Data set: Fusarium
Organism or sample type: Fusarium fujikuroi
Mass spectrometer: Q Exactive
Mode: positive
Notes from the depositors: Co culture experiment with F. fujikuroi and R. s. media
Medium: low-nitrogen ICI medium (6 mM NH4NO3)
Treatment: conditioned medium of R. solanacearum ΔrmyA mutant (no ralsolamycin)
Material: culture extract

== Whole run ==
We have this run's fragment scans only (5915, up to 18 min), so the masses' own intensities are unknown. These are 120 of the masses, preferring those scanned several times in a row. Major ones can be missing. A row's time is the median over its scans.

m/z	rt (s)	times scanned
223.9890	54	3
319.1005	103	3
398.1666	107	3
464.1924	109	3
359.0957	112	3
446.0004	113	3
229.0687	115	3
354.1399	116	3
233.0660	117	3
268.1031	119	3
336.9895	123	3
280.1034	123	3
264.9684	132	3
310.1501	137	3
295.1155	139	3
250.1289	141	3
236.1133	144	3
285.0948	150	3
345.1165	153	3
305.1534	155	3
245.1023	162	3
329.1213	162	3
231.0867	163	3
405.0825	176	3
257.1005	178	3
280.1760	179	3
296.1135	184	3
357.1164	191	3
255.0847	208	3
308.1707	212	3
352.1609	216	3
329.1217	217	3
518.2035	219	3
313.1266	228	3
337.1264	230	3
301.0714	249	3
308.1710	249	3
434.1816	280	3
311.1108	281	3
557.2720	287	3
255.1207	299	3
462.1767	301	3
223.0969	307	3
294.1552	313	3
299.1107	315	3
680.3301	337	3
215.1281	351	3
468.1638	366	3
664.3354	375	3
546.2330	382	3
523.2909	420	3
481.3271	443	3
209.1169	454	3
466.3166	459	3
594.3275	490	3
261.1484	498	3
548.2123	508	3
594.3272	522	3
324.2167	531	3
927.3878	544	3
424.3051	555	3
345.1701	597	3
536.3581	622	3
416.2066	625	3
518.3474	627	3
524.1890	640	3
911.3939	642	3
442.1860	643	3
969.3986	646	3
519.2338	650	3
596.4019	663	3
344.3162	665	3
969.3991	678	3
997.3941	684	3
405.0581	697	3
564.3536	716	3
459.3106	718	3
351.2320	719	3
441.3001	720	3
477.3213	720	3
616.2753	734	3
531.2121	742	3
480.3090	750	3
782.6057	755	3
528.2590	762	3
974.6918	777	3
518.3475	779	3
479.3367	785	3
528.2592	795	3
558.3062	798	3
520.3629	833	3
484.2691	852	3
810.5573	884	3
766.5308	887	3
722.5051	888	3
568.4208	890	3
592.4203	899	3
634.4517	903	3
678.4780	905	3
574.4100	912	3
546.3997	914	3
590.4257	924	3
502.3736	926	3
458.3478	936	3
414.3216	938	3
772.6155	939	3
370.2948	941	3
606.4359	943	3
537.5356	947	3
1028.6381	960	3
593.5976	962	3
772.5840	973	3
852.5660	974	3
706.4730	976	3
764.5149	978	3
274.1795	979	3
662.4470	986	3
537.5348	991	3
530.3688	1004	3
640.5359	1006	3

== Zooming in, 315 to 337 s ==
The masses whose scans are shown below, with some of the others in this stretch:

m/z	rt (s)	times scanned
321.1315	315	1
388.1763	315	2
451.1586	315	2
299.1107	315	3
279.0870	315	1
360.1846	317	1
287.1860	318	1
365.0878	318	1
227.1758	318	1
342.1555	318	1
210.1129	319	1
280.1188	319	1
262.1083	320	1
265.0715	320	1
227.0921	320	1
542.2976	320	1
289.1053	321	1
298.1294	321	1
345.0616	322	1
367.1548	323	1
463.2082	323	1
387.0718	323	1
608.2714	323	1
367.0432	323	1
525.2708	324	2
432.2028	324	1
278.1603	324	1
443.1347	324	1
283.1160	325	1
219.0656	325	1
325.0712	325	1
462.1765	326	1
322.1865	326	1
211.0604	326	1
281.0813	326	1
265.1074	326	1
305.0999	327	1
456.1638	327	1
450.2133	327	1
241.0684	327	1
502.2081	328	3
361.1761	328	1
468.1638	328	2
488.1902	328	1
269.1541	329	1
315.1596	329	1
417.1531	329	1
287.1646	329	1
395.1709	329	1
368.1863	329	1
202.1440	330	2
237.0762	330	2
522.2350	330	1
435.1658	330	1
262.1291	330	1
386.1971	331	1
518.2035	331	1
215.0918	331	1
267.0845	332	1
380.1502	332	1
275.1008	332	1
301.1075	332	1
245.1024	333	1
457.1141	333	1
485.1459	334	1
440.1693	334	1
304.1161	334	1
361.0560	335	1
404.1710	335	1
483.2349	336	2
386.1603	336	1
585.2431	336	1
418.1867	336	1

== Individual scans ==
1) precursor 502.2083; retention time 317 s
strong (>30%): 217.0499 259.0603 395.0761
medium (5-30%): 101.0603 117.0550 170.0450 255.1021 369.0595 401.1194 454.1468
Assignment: Small ions: 117.0550 C5H9O3+, 101.0603 C5H9O2+. No formula scored well. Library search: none.

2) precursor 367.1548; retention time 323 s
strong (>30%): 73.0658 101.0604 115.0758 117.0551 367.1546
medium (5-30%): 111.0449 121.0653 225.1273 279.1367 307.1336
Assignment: Small ions: 121.0653 C8H9O+, 117.0551 C5H9O3+, 115.0758 C6H11O2+, 111.0449 C6H7O2+, 101.0604 C5H9O2+. No formula scored well. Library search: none.

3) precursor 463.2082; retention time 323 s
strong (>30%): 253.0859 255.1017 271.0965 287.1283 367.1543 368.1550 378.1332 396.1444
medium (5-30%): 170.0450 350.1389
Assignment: Candidate ion formulas, none certain: C23H31N2O8+, score 0.12. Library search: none.

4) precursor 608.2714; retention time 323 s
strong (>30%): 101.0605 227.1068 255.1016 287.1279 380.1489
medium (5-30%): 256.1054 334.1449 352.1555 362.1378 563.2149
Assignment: Neutral losses: C2H7N to 563.2149. Small ions: 101.0605 C5H9O2+. No formula scored well. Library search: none.

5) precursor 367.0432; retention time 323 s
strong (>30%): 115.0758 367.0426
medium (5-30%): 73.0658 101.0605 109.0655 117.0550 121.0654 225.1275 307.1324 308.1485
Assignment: Small ions: 121.0654 C8H9O+, 117.0550 C5H9O3+, 115.0758 C6H11O2+, 109.0655 C7H9O+, 101.0605 C5H9O2+. No formula scored well. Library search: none.

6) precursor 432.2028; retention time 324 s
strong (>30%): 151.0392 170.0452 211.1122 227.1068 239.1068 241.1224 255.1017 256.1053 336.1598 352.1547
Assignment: Probably not a sample metabolite as such: calcium adduct ion, CaC14H37N4O6Cl+. Estimated probability 0.67.

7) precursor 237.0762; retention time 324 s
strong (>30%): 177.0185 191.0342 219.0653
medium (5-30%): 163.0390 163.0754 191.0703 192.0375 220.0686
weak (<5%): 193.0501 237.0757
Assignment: Tentatively Orthosporin, CC(O)Cc1cc2cc(O)cc(O)c2c(=O)o1 (C12H12O5, [M+H]+). Estimated probability 0.67. Likely class: Isocoumarins and derivatives.
Peak assignments:
  237.0757 C12H13O5+ precursor
  219.0653 C12H11O4+ loss of H2O
  193.0501 C10H9O4+ loss of C2H4O
  191.0703 C11H11O3+ loss of CH2O2
  191.0342 C10H7O4+ loss of C2H6O
  177.0185 C9H5O4+ loss of C3H8O
  163.0754 C10H11O2+ loss of C2H2O3
  163.0390 C9H7O3+ loss of C3H6O2
Candidates for C12H12O5 [M+H]+, with the chance of each:
  Orthosporin, CC(O)Cc1cc2cc(O)cc(O)c2c(=O)o1 (67%)
  not listed (33%)

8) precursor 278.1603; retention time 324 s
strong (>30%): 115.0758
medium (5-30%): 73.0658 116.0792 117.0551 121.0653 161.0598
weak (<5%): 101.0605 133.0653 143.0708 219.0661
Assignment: Small ions: 117.0551 C5H9O3+, 115.0758 C6H11O2+. Candidate ion formulas, none certain: C12H24NO6+, score 0.39. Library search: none.

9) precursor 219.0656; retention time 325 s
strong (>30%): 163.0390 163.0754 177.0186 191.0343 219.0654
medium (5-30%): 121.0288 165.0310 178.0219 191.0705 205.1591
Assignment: Elutes with scan 7, and together they fit one molecule, C12H12O5, as [M+H]+ there and [M+H-H2O]+ here. So this ion is probably C12H11O4+.
Peak assignments:
  219.0654 C12H11O4+ precursor
  191.0705 C11H11O3+ loss of CO
  191.0343 C10H7O4+ loss of C2H4
  177.0186 C9H5O4+ loss of C3H6
  163.0754 C10H11O2+ loss of C2O2
  163.0390 C9H7O3+ loss of C3H4O
  121.0288 C7H5O2+ loss of C5H6O2

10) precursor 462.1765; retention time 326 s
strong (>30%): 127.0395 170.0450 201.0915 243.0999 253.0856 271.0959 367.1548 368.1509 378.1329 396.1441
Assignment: Likely formula C23H27NO9 ([M+H]+, ion C23H28NO9+). Estimated probability 0.75.
Peak assignments:
  396.1441 C22H22NO6+
  378.1329 C19H22O8+•
  368.1509 C21H22NO5+ loss of C2H6O4
  367.1548 C22H23O5+ loss of CH5NO4
  201.0915 C13H13O2+
  170.0450 C7H8NO4+
  127.0395 C6H7O3+

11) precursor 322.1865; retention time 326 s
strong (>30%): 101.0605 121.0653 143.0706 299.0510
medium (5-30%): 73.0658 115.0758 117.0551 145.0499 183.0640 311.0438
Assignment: Likely formula C14H24O7 ([M+NH4]+, ion C14H28NO7+). This scan alone may not settle the call. Estimated probability 0.84.
Peak assignments:
  145.0499 C6H9O4+ loss of C8H19NO3
  143.0706 C7H11O3+ loss of C7H17NO4
  121.0653 C8H9O+
  117.0551 C5H9O3+
  115.0758 C6H11O2+
  101.0605 C5H9O2+
  73.0658 C4H9O+

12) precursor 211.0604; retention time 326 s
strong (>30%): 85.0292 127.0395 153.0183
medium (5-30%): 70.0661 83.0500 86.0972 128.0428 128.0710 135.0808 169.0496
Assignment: Formula only (level 4): ion C10H11O5+; adduct uncertain.
Peak assignments:
  169.0496 C8H9O4+ loss of C2H2O
  153.0183 C7H5O4+ loss of C3H6O
  127.0395 C6H7O3+ loss of C4H4O2
  85.0292 C4H5O2+ loss of C6H6O3
  83.0500 C5H7O+ loss of C5H4O4

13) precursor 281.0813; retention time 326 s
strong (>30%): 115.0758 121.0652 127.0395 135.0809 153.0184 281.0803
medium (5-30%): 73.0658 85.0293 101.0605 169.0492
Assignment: Candidate ion formulas, none certain: C12H16F3O2S+, score 0.78; C17H13O4+, score 0.22. If C12H16F3O2S+: fragments: 135.0809 C9H11O+, 127.0395 C4H9F2S+, 121.0652 C8H9O+, 115.0758 C6H11O2+, 101.0605 C5H9O2+, 85.0293 C4H5O2+, 73.0658 C4H9O+. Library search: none.

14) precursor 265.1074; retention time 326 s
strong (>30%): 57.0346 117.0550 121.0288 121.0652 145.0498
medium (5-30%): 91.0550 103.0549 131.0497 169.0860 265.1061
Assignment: Neutral losses: C6H10O5 to 103.0549. Small ions: 121.0652 C8H9O+, 117.0550 C5H9O3+, 103.0549 C8H7+, 91.0550 C7H7+. No formula scored well. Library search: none.

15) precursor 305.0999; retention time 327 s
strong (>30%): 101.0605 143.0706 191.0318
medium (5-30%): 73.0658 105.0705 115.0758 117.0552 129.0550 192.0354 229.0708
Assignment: Small ions: 143.0706 C7H11O3+, 129.0550 C6H9O3+, 117.0552 C5H9O3+, 115.0758 C6H11O2+, 105.0705 C8H9+, 101.0605 C5H9O2+. No formula scored well. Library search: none.

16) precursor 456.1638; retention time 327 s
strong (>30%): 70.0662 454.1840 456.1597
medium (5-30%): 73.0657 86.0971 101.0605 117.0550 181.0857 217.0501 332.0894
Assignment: Small ions: 117.0550 C5H9O3+, 101.0605 C5H9O2+, 86.0971 C5H12N+, 73.0657 C4H9O+. Often a marker: 86.0971 (leucine or isoleucine immonium); isomers are possible. No formula scored well. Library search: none.

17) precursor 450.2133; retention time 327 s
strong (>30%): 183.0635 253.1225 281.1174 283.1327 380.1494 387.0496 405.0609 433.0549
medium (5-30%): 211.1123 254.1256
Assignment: No formula scored well. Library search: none.

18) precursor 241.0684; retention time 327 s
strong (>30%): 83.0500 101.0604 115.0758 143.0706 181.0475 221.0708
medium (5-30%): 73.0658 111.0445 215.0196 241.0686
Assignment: Likely formula C9H14O6 ([M+Na]+, ion C9H14NaO6+). Estimated probability 0.79.
Peak assignments:
  241.0686 C9H14NaO6+ precursor
  181.0475 C7H10NaO4+ loss of C2H4O2
  143.0706 C7H11O3+ loss of C2H3NaO3
  115.0758 C6H11O2+ loss of C3H3NaO4
  111.0445 C6H7O2+ loss of C3H7NaO4
  101.0604 C5H9O2+ loss of C4H5NaO4
  83.0500 C5H7O+ loss of C4H7NaO5
  73.0658 C4H9O+ loss of C5H5NaO5

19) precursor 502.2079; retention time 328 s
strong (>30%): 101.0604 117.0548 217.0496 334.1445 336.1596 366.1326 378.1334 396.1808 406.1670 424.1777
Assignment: Candidate ion formulas, none certain: C26H32NO9+, score 0.51. If C26H32NO9+: assigned ions: 424.1777 C24H26NO6+, 406.1670 C24H24NO5+, 396.1808 C23H26NO5+, 336.1596 C21H22NO3+, 334.1445 C21H20NO3+, 217.0496 C12H9O4+, 117.0548 C5H9O3+, 101.0604 C5H9O2+. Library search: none.

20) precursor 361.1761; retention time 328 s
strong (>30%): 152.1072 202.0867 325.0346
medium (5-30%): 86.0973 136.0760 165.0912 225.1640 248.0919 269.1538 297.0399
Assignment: Small ions: 136.0760 C8H10NO+, 86.0973 C5H12N+. Often a marker: 86.0973 (leucine or isoleucine immonium); isomers are possible. No formula scored well. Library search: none.

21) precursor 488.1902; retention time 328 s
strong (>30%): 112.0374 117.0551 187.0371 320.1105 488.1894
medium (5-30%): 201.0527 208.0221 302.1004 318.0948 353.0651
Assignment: Ion formula probably C23H31NNaO9+. Estimated probability 0.54.
Peak assignments:
  488.1894 C23H31NNaO9+ precursor
  320.1105 C14H19NNaO6+ loss of C9H12O3
  318.0948 C14H17NNaO6+ loss of C9H14O3
  302.1004 C14H17NNaO5+ loss of C9H14O4
  208.0221 C7H7NNaO5+
  201.0527 C10H10NaO3+
  187.0371 C9H8NaO3+
  117.0551 C5H9O3+
  112.0374 C3H7NNaO2+

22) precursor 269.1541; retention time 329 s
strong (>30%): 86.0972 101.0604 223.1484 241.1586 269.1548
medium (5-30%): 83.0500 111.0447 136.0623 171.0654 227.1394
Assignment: Small ions: 136.0623 C5H6N5+, 111.0447 C6H7O2+, 86.0972 C5H12N+, 83.0500 C5H7O+. Often a marker: 136.0623 (protonated adenine), 86.0972 (leucine or isoleucine immonium); isomers are possible. No formula scored well. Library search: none.

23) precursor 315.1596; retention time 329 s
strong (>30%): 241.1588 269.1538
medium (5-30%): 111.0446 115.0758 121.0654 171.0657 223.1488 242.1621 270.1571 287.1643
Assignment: Likely formula C19H22O4 ([M+H]+, ion C19H23O4+). Estimated probability 0.86.
Peak assignments:
  287.1643 C18H23O3+ loss of CO
  269.1538 C18H21O2+ loss of CH2O2
  241.1588 C17H21O+ loss of C2H2O3
  223.1488 C17H19+ loss of C2H4O4
  171.0657 C8H11O4+ loss of C11H12
  121.0654 C8H9O+ loss of C11H14O3
  115.0758 C6H11O2+
  111.0446 C6H7O2+
Candidates for C19H22O4 [M+H]+, with the chance of each:
  C=C(C)C1OC(=O)C=C2C1=CC1OC(=O)C3(C)CCCC2(C)C13 (8%)
  Gibberellin A120, C=C1CC23CC1CCC2C12C=CCC(C)(C(=O)O1)C2C3C(=O)O (4%)
  not listed (88%)

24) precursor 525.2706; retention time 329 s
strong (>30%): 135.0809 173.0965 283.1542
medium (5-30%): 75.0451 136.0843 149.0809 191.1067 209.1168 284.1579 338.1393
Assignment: Likely formula C27H40O10 ([M+H]+, ion C27H41O10+). Estimated probability 0.90. Likely class: Benzene and substituted derivatives.
Peak assignments:
  283.1542 C15H23O5+
  191.1067 C12H15O2+
  173.0965 C12H13O+
  149.0809 C6H13O4+
  135.0809 C9H11O+
  75.0451 C3H7O2+
Candidates for C27H40O10 [M+H]+, with the chance of each:
  CC(C)(c1ccc(OCC(O)COCC(O)CO)cc1)c1ccc(OCC(O)COCC(O)CO)cc1 (in silico) (22%)
  not listed (78%)

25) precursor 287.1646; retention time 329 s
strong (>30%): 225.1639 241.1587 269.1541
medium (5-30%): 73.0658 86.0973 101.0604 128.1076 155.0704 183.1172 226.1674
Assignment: Formula only (level 4): ion C18H23O3+; adduct uncertain.
Peak assignments:
  269.1541 C18H21O2+ loss of H2O
  241.1587 C17H21O+ loss of CH2O2
  225.1639 C17H21+ loss of CH2O3
  183.1172 C14H15+ loss of C4H8O3
  155.0704 C8H11O3+ loss of C10H12
  101.0604 C5H9O2+ loss of C13H14O
  73.0658 C4H9O+

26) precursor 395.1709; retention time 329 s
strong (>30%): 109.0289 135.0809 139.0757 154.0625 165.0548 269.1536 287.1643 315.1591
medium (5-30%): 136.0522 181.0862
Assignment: Candidate ion formulas, none certain: C21H23N4O4+, score 0.61; C20H27O8+, score 0.34. The first would be C21H22N4O4 as [M+H]+. If C21H23N4O4+: fragments: 181.0862 C10H13O3+, 165.0548 C9H9O3+, 154.0625 C6H8N3O2+, 139.0757 C8H11O2+, 135.0809 C9H11O+, 109.0289 C6H5O2+. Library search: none.

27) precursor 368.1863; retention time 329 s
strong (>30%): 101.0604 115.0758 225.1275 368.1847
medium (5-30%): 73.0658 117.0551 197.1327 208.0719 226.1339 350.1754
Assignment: Candidate ion formulas, none certain: C22H26NO4+, score 0.67. The first would be C22H25NO4 as [M+H]+. If C22H26NO4+: assigned product ions: 350.1754 C22H24NO3+, 225.1275 C16H17O+, 197.1327 C15H17+, 117.0551 C5H9O3+, 115.0758 C6H11O2+, 101.0604 C5H9O2+, 73.0658 C4H9O+. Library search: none.

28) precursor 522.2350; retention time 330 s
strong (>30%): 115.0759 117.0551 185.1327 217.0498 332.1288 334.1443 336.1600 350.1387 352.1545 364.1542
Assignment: Small ions: 117.0551 C5H9O3+, 115.0759 C6H11O2+. No formula scored well. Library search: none.

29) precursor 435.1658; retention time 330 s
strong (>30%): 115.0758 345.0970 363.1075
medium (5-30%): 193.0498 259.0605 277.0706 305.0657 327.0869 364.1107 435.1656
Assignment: Small ions: 115.0758 C6H11O2+. Candidate ion formulas, none certain: C22H27O9+, score 0.19. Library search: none.

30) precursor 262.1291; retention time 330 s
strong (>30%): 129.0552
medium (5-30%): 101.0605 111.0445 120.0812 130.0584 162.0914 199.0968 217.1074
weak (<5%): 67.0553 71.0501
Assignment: Likely formula C11H16O6 ([M+NH4]+, ion C11H20NO6+). Estimated probability 0.76.
Peak assignments:
  217.1074 C10H17O5+ loss of CH3NO
  199.0968 C10H15O4+ loss of CH5NO2
  162.0914 C10H12NO+
  129.0552 C6H9O3+ loss of C5H11NO3
  111.0445 C6H7O2+ loss of C5H13NO4
  101.0605 C5H9O2+ loss of C6H11NO4
  71.0501 C4H7O+ loss of C7H13NO5

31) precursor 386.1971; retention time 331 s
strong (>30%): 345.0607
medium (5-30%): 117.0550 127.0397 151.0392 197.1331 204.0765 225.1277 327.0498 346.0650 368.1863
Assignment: Small ions: 127.0397 C6H7O3+, 117.0550 C5H9O3+. No formula scored well. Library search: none.

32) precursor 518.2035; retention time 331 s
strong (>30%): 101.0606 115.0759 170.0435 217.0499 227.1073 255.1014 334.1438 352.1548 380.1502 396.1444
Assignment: Small ions: 115.0759 C6H11O2+, 101.0606 C5H9O2+. No formula scored well. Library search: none.

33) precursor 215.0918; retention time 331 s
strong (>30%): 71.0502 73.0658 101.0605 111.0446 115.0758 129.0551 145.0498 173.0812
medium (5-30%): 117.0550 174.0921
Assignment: Ion formula probably C10H15O5+. Estimated probability 0.83.
Peak assignments:
  173.0812 C8H13O4+ loss of C2H2O
  145.0498 C6H9O4+ loss of C4H6O
  129.0551 C6H9O3+ loss of C4H6O2
  117.0550 C5H9O3+ loss of C5H6O2
  115.0758 C6H11O2+ loss of C4H4O3
  111.0446 C6H7O2+ loss of C4H8O3
  101.0605 C5H9O2+ loss of C5H6O3
  73.0658 C4H9O+ loss of C6H6O4
  71.0502 C4H7O+ loss of C6H8O4

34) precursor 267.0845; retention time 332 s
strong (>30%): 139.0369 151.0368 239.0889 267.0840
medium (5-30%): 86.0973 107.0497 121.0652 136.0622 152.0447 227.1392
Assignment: Comes out with scan 30, and together they fit one molecule, C11H16O6, as [M+NH4]+ there and [M+Na]+ here. From this scan alone: Small ions: 136.0622 C5H6N5+, 121.0652 C8H9O+, 107.0497 C7H7O+, 86.0973 C5H12N+. Often a marker: 136.0622 (protonated adenine), 86.0973 (leucine or isoleucine immonium); isomers are possible. No formula scored well. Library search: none.

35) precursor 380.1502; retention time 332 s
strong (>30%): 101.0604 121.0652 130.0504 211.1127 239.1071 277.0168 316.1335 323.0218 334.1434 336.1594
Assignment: Ion formula probably C22H22NO5+. This ion alone may not settle the call. Estimated probability 0.59.
Peak assignments:
  336.1594 C21H22NO3+ loss of CO2
  316.1335 C21H18NO2+ loss of CH2O2 + H2O
  239.1071 C16H15O2+ loss of C6H7NO3
  211.1127 C15H15O+ loss of C7H7NO4
  130.0504 C5H8NO3+
  121.0652 C8H9O+
  101.0604 C5H9O2+

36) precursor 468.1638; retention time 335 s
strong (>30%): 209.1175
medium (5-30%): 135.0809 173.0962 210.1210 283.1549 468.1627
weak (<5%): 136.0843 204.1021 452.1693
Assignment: Ion formula probably C23H27NNaO8+. This ion alone may not settle the call. Estimated probability 0.74.
Peak assignments:
  468.1627 C23H27NNaO8+ precursor
  283.1549 C15H23O5+ loss of C8H4NNaO3
  209.1175 C12H17O3+
  173.0962 C12H13O+
  135.0809 C9H11O+

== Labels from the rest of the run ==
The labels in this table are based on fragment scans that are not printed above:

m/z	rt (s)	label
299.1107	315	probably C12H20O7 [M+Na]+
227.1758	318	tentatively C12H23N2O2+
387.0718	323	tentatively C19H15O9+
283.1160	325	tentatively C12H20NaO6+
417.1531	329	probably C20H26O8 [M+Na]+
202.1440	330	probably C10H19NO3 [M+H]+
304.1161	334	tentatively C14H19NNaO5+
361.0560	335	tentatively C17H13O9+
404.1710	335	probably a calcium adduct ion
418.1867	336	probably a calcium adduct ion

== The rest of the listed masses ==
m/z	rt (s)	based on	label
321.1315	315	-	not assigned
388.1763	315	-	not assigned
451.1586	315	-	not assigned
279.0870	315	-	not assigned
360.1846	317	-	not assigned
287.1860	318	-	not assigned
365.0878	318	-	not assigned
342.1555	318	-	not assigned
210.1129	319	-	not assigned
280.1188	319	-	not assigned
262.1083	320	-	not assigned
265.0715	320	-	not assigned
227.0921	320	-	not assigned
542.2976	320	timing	probably [M+NH4]+ of the molecule that gives 525.2708 (C27H40O10)
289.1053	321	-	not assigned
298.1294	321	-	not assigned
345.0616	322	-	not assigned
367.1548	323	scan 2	not assigned
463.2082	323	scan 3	not assigned
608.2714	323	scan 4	not assigned
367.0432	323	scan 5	not assigned
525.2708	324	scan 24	probably C27H40O10 [M+H]+
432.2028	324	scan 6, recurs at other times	probably a calcium adduct ion (perhaps background, or a peak's tail)
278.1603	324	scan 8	not assigned
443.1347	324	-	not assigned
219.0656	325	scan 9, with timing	probably [M+H-H2O]+ of the molecule that gives 237.0762 (tentatively Orthosporin)
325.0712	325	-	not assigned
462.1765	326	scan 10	probably C23H27NO9 [M+H]+
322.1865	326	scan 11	probably C14H24O7 [M+NH4]+
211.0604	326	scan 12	C10H11O5+
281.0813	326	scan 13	not assigned
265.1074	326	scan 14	not assigned
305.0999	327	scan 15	not assigned
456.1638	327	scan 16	not assigned
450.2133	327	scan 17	not assigned
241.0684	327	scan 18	probably C9H14O6 [M+Na]+
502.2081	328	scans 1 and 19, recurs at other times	not assigned (perhaps background, or a peak's tail)
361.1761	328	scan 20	not assigned
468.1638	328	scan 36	tentatively C23H27NNaO8+
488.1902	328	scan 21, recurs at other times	tentatively C23H31NNaO9+ (perhaps background, or a peak's tail)
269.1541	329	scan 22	not assigned
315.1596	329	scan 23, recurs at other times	probably C19H22O4 [M+H]+ (perhaps background, or a peak's tail)
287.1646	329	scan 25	C18H23O3+
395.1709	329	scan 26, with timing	probably [M+H]+ of the molecule that gives 417.1531 (C20H26O8)
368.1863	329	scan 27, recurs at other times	not assigned (perhaps background, or a peak's tail)
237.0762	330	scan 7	tentatively Orthosporin, C12H12O5 [M+H]+
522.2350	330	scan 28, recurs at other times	not assigned (perhaps background, or a peak's tail)
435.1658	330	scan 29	not assigned
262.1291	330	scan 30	probably C11H16O6 [M+NH4]+
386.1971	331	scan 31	not assigned
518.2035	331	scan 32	not assigned
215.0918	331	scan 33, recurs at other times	tentatively C10H15O5+ (perhaps background, or a peak's tail)
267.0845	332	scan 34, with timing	probably [M+Na]+ of the molecule that gives 262.1291 (C11H16O6)
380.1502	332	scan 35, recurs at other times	tentatively C22H22NO5+ (perhaps background, or a peak's tail)
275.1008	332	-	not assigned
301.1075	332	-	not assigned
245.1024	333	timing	probably [M+H]+ of the molecule that gives 262.1291 (C11H16O6)
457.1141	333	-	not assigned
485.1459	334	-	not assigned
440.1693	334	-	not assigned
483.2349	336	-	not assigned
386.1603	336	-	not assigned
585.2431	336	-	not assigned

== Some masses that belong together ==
- At 324 s, 2 masses probably come from one molecule, C27H40O10: 525.2708 [M+H]+ and 542.2976 [M+NH4]+.
- At 329 s, 2 masses probably come from one molecule, C20H26O8: 417.1531 [M+Na]+ and 395.1709 [M+H]+.
- At 330 s, 2 masses probably come from one molecule, tentatively Orthosporin (C12H12O5): 237.0762 [M+H]+ and 219.0656 [M+H-H2O]+.
- At 330 s, 3 masses probably come from one molecule, C11H16O6: 262.1291 [M+NH4]+, 245.1024 [M+H]+ and 267.0845 [M+Na]+.